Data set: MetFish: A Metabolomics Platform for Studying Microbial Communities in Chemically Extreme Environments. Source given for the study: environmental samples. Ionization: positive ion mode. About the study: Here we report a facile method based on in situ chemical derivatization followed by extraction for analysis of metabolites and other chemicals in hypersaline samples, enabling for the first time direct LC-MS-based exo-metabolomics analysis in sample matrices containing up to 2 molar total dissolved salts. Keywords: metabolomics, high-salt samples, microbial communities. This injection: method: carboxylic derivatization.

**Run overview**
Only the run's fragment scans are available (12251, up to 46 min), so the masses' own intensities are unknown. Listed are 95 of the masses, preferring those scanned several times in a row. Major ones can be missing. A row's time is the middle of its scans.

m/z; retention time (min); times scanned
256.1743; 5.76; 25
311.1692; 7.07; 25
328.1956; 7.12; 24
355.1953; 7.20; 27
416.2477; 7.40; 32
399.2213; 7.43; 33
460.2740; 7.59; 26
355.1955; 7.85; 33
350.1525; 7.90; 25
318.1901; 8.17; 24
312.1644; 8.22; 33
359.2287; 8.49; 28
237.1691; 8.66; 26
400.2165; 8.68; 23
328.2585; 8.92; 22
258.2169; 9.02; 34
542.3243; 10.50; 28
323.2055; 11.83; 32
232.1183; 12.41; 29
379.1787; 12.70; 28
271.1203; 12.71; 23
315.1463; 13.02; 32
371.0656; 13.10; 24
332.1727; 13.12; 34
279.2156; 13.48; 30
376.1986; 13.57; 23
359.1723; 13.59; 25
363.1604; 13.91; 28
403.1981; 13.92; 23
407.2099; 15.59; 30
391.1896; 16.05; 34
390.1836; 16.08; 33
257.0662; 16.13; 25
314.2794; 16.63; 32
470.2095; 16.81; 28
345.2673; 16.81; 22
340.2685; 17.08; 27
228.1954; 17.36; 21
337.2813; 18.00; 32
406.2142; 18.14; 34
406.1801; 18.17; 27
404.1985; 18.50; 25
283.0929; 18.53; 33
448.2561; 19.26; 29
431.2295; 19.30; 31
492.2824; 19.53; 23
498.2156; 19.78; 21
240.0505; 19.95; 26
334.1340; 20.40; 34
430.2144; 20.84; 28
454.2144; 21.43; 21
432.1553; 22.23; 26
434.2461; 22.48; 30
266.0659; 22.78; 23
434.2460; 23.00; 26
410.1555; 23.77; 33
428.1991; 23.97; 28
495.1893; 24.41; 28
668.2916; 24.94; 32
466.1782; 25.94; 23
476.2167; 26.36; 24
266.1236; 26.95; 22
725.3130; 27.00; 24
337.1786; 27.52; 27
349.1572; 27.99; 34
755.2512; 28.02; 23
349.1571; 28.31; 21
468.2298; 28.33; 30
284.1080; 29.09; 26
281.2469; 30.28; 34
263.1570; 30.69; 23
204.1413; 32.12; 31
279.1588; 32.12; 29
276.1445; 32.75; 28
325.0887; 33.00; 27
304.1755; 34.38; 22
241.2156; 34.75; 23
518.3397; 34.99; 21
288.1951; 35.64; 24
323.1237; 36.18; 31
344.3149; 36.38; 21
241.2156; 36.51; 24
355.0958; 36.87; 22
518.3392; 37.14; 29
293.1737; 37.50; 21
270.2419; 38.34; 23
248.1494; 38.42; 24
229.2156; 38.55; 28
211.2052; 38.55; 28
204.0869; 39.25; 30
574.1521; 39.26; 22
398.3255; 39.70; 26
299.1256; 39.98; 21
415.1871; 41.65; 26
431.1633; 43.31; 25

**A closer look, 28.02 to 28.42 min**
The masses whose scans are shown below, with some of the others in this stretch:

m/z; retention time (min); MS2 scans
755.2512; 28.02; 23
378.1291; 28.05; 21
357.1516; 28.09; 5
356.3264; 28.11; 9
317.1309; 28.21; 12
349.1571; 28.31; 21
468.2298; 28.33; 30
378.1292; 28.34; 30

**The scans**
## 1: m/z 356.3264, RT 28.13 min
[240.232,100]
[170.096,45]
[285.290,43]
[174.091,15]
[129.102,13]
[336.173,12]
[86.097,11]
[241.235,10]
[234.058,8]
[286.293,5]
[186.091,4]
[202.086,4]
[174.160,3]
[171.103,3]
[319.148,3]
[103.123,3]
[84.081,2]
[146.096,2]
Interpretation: Small ions: 129.102 C6H13N2O+, 86.097 C5H12N+.

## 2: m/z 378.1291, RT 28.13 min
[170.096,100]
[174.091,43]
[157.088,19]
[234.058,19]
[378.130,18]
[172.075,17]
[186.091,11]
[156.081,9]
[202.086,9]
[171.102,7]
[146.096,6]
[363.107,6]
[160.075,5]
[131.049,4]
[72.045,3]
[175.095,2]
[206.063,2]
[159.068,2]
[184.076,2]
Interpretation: Likely calcium adduct ion: CaC14H25N3O5Na+.

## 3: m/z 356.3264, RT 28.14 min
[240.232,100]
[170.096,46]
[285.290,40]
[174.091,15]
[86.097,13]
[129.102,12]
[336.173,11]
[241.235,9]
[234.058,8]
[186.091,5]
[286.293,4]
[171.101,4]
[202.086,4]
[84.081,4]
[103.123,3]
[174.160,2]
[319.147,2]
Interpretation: Small ions: 129.102 C6H13N2O+, 86.097 C5H12N+.

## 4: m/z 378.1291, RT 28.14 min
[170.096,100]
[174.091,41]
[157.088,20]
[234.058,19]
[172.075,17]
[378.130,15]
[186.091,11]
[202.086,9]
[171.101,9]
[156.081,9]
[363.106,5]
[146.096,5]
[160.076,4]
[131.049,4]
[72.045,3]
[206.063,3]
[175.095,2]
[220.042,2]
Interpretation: Likely calcium adduct ion: CaC14H25N3O5Na+.

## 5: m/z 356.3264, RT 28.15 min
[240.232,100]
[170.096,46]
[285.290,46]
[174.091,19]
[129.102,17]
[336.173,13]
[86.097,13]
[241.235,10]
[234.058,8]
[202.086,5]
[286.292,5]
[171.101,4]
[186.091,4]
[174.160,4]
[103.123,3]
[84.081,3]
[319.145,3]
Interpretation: Small ions: 129.102 C6H13N2O+, 86.097 C5H12N+.

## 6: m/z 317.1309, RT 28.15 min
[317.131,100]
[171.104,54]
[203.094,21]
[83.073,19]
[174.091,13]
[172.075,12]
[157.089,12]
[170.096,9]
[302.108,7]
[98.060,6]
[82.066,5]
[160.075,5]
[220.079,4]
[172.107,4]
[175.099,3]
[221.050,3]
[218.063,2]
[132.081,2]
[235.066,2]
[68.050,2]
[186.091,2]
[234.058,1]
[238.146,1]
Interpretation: Likely formula C17H20N2O2S ([M+H]+, ion C17H21N2O2S+).
Peak assignments:
  m/z 82.066 C5H8N+
  m/z 98.060 C5H8NO+
  m/z 132.081 C9H10N+ loss of C8H11NO2S
  m/z 157.089 C11H11N+•
  m/z 160.075 C10H10NO+ loss of C7H11NOS
  m/z 170.096 C12H12N+ loss of C5H9NO2S
  m/z 171.104 C12H13N+•
  m/z 172.075 C11H10NO+ loss of C6H11NOS
  m/z 174.091 C11H12NO+ loss of C6H9NOS
  m/z 203.094 C12H13NO2+•
  m/z 218.063 C12H12NOS+ loss of C5H9NO
  m/z 220.079 C12H14NOS+ loss of C5H7NO
  m/z 317.131 C17H21N2O2S+ (precursor)

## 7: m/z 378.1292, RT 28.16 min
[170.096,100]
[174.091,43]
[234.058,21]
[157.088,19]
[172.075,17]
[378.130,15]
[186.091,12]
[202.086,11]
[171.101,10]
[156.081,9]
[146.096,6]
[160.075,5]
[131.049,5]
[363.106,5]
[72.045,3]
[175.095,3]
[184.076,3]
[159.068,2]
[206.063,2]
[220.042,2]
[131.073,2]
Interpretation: Likely calcium adduct ion: CaC14H25N3O5Na+.

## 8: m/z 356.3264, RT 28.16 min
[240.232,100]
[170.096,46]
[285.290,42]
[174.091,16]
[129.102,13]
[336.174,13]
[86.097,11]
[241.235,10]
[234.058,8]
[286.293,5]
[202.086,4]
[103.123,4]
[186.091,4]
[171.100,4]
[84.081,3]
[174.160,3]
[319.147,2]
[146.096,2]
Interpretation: Best ion formula, uncertain: C23H43NNa+. Another ion of the same compound would help confirm this. Much of the strong signal is not assigned to this ion.

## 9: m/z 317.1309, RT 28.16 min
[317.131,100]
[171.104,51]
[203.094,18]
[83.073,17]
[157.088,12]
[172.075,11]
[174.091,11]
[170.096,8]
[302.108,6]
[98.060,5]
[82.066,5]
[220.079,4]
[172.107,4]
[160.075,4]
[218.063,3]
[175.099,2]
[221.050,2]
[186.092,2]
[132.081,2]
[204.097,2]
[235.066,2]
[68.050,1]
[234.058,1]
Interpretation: Likely formula C17H20N2O2S ([M+H]+, ion C17H21N2O2S+). Likely class: Naphthalenes.
Peak assignments:
  m/z 82.066 C5H8N+
  m/z 98.060 C5H8NO+
  m/z 157.088 C11H11N+•
  m/z 160.075 C10H10NO+ loss of C7H11NOS
  m/z 170.096 C12H12N+ loss of C5H9NO2S
  m/z 171.104 C12H13N+•
  m/z 172.075 C11H10NO+ loss of C6H11NOS
  m/z 174.091 C11H12NO+ loss of C6H9NOS
  m/z 186.092 C12H12NO+ loss of C5H9NOS
  m/z 203.094 C12H13NO2+•
  m/z 218.063 C12H12NOS+ loss of C5H9NO
  m/z 220.079 C12H14NOS+ loss of C5H7NO
  m/z 317.131 C17H21N2O2S+ (precursor)

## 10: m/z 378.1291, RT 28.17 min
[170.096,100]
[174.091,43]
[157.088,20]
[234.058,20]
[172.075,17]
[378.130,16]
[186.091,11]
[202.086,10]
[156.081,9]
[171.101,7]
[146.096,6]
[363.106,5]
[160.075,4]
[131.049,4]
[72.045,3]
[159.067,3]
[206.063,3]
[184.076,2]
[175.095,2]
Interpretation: Likely calcium adduct ion: CaC14H25N3O5Na+.

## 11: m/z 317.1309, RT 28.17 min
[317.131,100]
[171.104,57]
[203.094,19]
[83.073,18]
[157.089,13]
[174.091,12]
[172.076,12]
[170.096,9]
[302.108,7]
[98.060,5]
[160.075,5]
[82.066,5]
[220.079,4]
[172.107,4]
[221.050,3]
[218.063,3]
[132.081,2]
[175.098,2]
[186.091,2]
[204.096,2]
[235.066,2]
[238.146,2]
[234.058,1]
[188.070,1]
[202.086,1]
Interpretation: Likely formula C17H20N2O2S ([M+H]+, ion C17H21N2O2S+).
Peak assignments:
  m/z 82.066 C5H8N+
  m/z 98.060 C5H8NO+
  m/z 157.089 C11H11N+•
  m/z 160.075 C10H10NO+ loss of C7H11NOS
  m/z 170.096 C12H12N+ loss of C5H9NO2S
  m/z 171.104 C12H13N+•
  m/z 172.076 C11H10NO+ loss of C6H11NOS
  m/z 174.091 C11H12NO+ loss of C6H9NOS
  m/z 203.094 C12H13NO2+•
  m/z 220.079 C12H14NOS+ loss of C5H7NO
  m/z 317.131 C17H21N2O2S+ (precursor)

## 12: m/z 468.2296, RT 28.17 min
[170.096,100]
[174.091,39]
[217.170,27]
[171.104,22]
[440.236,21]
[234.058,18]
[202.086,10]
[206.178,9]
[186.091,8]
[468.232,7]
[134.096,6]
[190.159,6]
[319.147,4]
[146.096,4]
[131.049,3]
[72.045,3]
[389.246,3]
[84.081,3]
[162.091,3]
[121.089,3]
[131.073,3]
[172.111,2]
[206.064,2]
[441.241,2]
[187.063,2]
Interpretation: Likely formula C26H33N3O3S ([M+H]+, ion C26H34N3O3S+).
Peak assignments:
  m/z 134.096 C9H12N+
  m/z 146.096 C10H12N+
  m/z 170.096 C12H12N+
  m/z 171.104 C12H13N+•
  m/z 174.091 C11H12NO+
  m/z 186.091 C12H12NO+
  m/z 190.159 C13H20N+
  m/z 202.086 C12H12NO2+
  m/z 217.170 C14H21N2+
  m/z 234.058 C12H12NO2S+
  m/z 319.147 C17H23N2O2S+ loss of C9H11NO
  m/z 468.232 C26H34N3O3S+ (precursor)

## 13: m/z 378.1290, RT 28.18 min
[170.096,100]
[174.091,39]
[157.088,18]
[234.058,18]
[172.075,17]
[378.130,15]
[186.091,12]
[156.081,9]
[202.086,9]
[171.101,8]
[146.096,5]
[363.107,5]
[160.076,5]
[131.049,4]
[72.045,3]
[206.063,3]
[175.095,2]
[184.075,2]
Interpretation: Likely calcium adduct ion: CaC14H25N3O5Na+.

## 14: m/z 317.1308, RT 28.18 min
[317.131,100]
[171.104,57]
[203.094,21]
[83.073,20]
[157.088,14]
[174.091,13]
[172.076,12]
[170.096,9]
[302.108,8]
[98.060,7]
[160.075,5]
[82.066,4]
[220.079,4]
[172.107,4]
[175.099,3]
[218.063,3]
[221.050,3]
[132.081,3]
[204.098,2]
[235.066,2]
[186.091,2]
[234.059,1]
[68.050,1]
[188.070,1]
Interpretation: Likely formula C17H20N2O2S ([M+H]+, ion C17H21N2O2S+).
Peak assignments:
  m/z 82.066 C5H8N+
  m/z 98.060 C5H8NO+
  m/z 132.081 C9H10N+ loss of C8H11NO2S
  m/z 157.088 C11H11N+•
  m/z 160.075 C10H10NO+ loss of C7H11NOS
  m/z 170.096 C12H12N+ loss of C5H9NO2S
  m/z 171.104 C12H13N+•
  m/z 172.076 C11H10NO+ loss of C6H11NOS
  m/z 174.091 C11H12NO+ loss of C6H9NOS
  m/z 203.094 C12H13NO2+•
  m/z 218.063 C12H12NOS+ loss of C5H9NO
  m/z 220.079 C12H14NOS+ loss of C5H7NO
  m/z 302.108 C16H18N2O2S+•
  m/z 317.131 C17H21N2O2S+ (precursor)

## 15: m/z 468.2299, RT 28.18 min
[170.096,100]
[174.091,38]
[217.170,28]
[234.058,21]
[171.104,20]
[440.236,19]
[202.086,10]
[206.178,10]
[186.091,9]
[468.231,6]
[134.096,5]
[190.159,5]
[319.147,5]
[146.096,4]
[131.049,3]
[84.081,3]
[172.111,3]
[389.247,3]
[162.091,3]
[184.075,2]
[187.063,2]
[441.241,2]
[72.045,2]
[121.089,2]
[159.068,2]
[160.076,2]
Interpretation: Likely formula C26H33N3O3S ([M+H]+, ion C26H34N3O3S+).
Peak assignments:
  m/z 134.096 C9H12N+
  m/z 146.096 C10H12N+
  m/z 170.096 C12H12N+
  m/z 171.104 C12H13N+•
  m/z 174.091 C11H12NO+
  m/z 186.091 C12H12NO+
  m/z 190.159 C13H20N+
  m/z 202.086 C12H12NO2+
  m/z 217.170 C14H21N2+
  m/z 234.058 C12H12NO2S+
  m/z 319.147 C17H23N2O2S+ loss of C9H11NO
  m/z 440.236 C25H34N3O2S+ loss of CO
  m/z 468.231 C26H34N3O3S+ (precursor)

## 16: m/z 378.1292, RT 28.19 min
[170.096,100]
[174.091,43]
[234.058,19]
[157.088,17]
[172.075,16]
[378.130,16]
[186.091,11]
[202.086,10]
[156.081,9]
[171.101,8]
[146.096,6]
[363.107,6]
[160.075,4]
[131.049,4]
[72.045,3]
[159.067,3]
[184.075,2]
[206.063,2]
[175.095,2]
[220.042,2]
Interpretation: Likely calcium adduct ion: CaC14H25N3O5Na+.

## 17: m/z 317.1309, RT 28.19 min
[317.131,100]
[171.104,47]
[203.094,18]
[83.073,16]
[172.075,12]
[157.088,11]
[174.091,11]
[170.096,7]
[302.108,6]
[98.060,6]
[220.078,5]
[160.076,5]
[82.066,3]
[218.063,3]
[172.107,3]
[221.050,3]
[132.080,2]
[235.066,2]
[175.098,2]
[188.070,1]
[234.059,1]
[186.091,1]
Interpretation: Likely formula C17H20N2O2S ([M+H]+, ion C17H21N2O2S+). Likely class: Naphthalenes.
Peak assignments:
  m/z 82.066 C5H8N+
  m/z 98.060 C5H8NO+
  m/z 132.080 C9H10N+ loss of C8H11NO2S
  m/z 157.088 C11H11N+•
  m/z 160.076 C10H10NO+ loss of C7H11NOS
  m/z 170.096 C12H12N+ loss of C5H9NO2S
  m/z 171.104 C12H13N+•
  m/z 172.075 C11H10NO+ loss of C6H11NOS
  m/z 174.091 C11H12NO+ loss of C6H9NOS
  m/z 203.094 C12H13NO2+•
  m/z 302.108 C16H18N2O2S+•
  m/z 317.131 C17H21N2O2S+ (precursor)

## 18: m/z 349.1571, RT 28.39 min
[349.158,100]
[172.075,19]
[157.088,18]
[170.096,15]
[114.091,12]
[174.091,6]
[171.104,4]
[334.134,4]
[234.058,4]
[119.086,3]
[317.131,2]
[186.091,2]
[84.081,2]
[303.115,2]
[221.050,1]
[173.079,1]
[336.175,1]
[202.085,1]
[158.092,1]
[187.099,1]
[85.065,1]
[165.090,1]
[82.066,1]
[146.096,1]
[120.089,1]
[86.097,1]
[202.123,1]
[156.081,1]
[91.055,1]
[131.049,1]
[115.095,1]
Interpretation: [M+H]+ of C18H24N2O3S; a weak lead is COCC1CCCN1S(=O)(=O)c1cccc2c(N(C)C)cccc12 or something close to it.
Possible structures for C18H24N2O3S [M+H]+ (probability):
  0.33 COCC1CCCN1S(=O)(=O)c1cccc2c(N(C)C)cccc12
  0.67 none of these
Peak assignments:
  m/z 82.066 C5H8N+
  m/z 84.081 C5H10N+
  m/z 85.065 C5H9O+
  m/z 114.091 C6H12NO+
  m/z 119.086 C9H11+
  m/z 146.096 C10H12N+
  m/z 157.088 C11H11N+•
  m/z 165.090 C10H13O2+ loss of C8H12N2OS
  m/z 170.096 C12H12N+ loss of C6H13NO3S
  m/z 172.075 C11H10NO+ loss of C7H15NO2S
  m/z 174.091 C11H12NO+ loss of C7H13NO2S
  m/z 186.091 C12H12NO+ loss of C6H13NO2S
  m/z 234.058 C12H12NO2S+ loss of C6H13NO
  m/z 334.134 C17H22N2O3S+•
  m/z 349.158 C18H25N2O3S+ (precursor)

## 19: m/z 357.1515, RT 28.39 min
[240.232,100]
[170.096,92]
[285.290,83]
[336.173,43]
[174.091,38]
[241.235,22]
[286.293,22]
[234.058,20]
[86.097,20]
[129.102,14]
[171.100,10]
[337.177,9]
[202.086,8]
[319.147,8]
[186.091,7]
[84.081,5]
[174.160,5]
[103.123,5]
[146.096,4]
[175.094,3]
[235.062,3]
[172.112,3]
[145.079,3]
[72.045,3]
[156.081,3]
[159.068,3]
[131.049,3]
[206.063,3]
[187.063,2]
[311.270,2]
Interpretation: Small ions: 129.102 C6H13N2O+, 86.097 C5H12N+, 84.081 C5H10N+.

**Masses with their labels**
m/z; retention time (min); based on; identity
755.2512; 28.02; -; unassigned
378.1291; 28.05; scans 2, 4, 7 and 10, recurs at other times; probably a calcium adduct ion (perhaps background, or a peak's tail)
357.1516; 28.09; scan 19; unassigned
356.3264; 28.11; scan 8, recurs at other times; tentatively C23H43NNa+ (the spectrum may be mixed) (perhaps background, or a peak's tail)
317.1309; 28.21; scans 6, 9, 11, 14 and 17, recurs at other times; probably C17H20N2O2S [M+H]+ (perhaps background, or a peak's tail)
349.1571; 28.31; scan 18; tentatively COCC1CCCN1S(=O)(=O)c1cccc2c(N(C)C)cccc12 or an isomer, C18H24N2O3S [M+H]+
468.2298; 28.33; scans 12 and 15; probably C26H33N3O3S [M+H]+
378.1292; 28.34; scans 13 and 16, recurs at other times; probably a calcium adduct ion (perhaps background, or a peak's tail)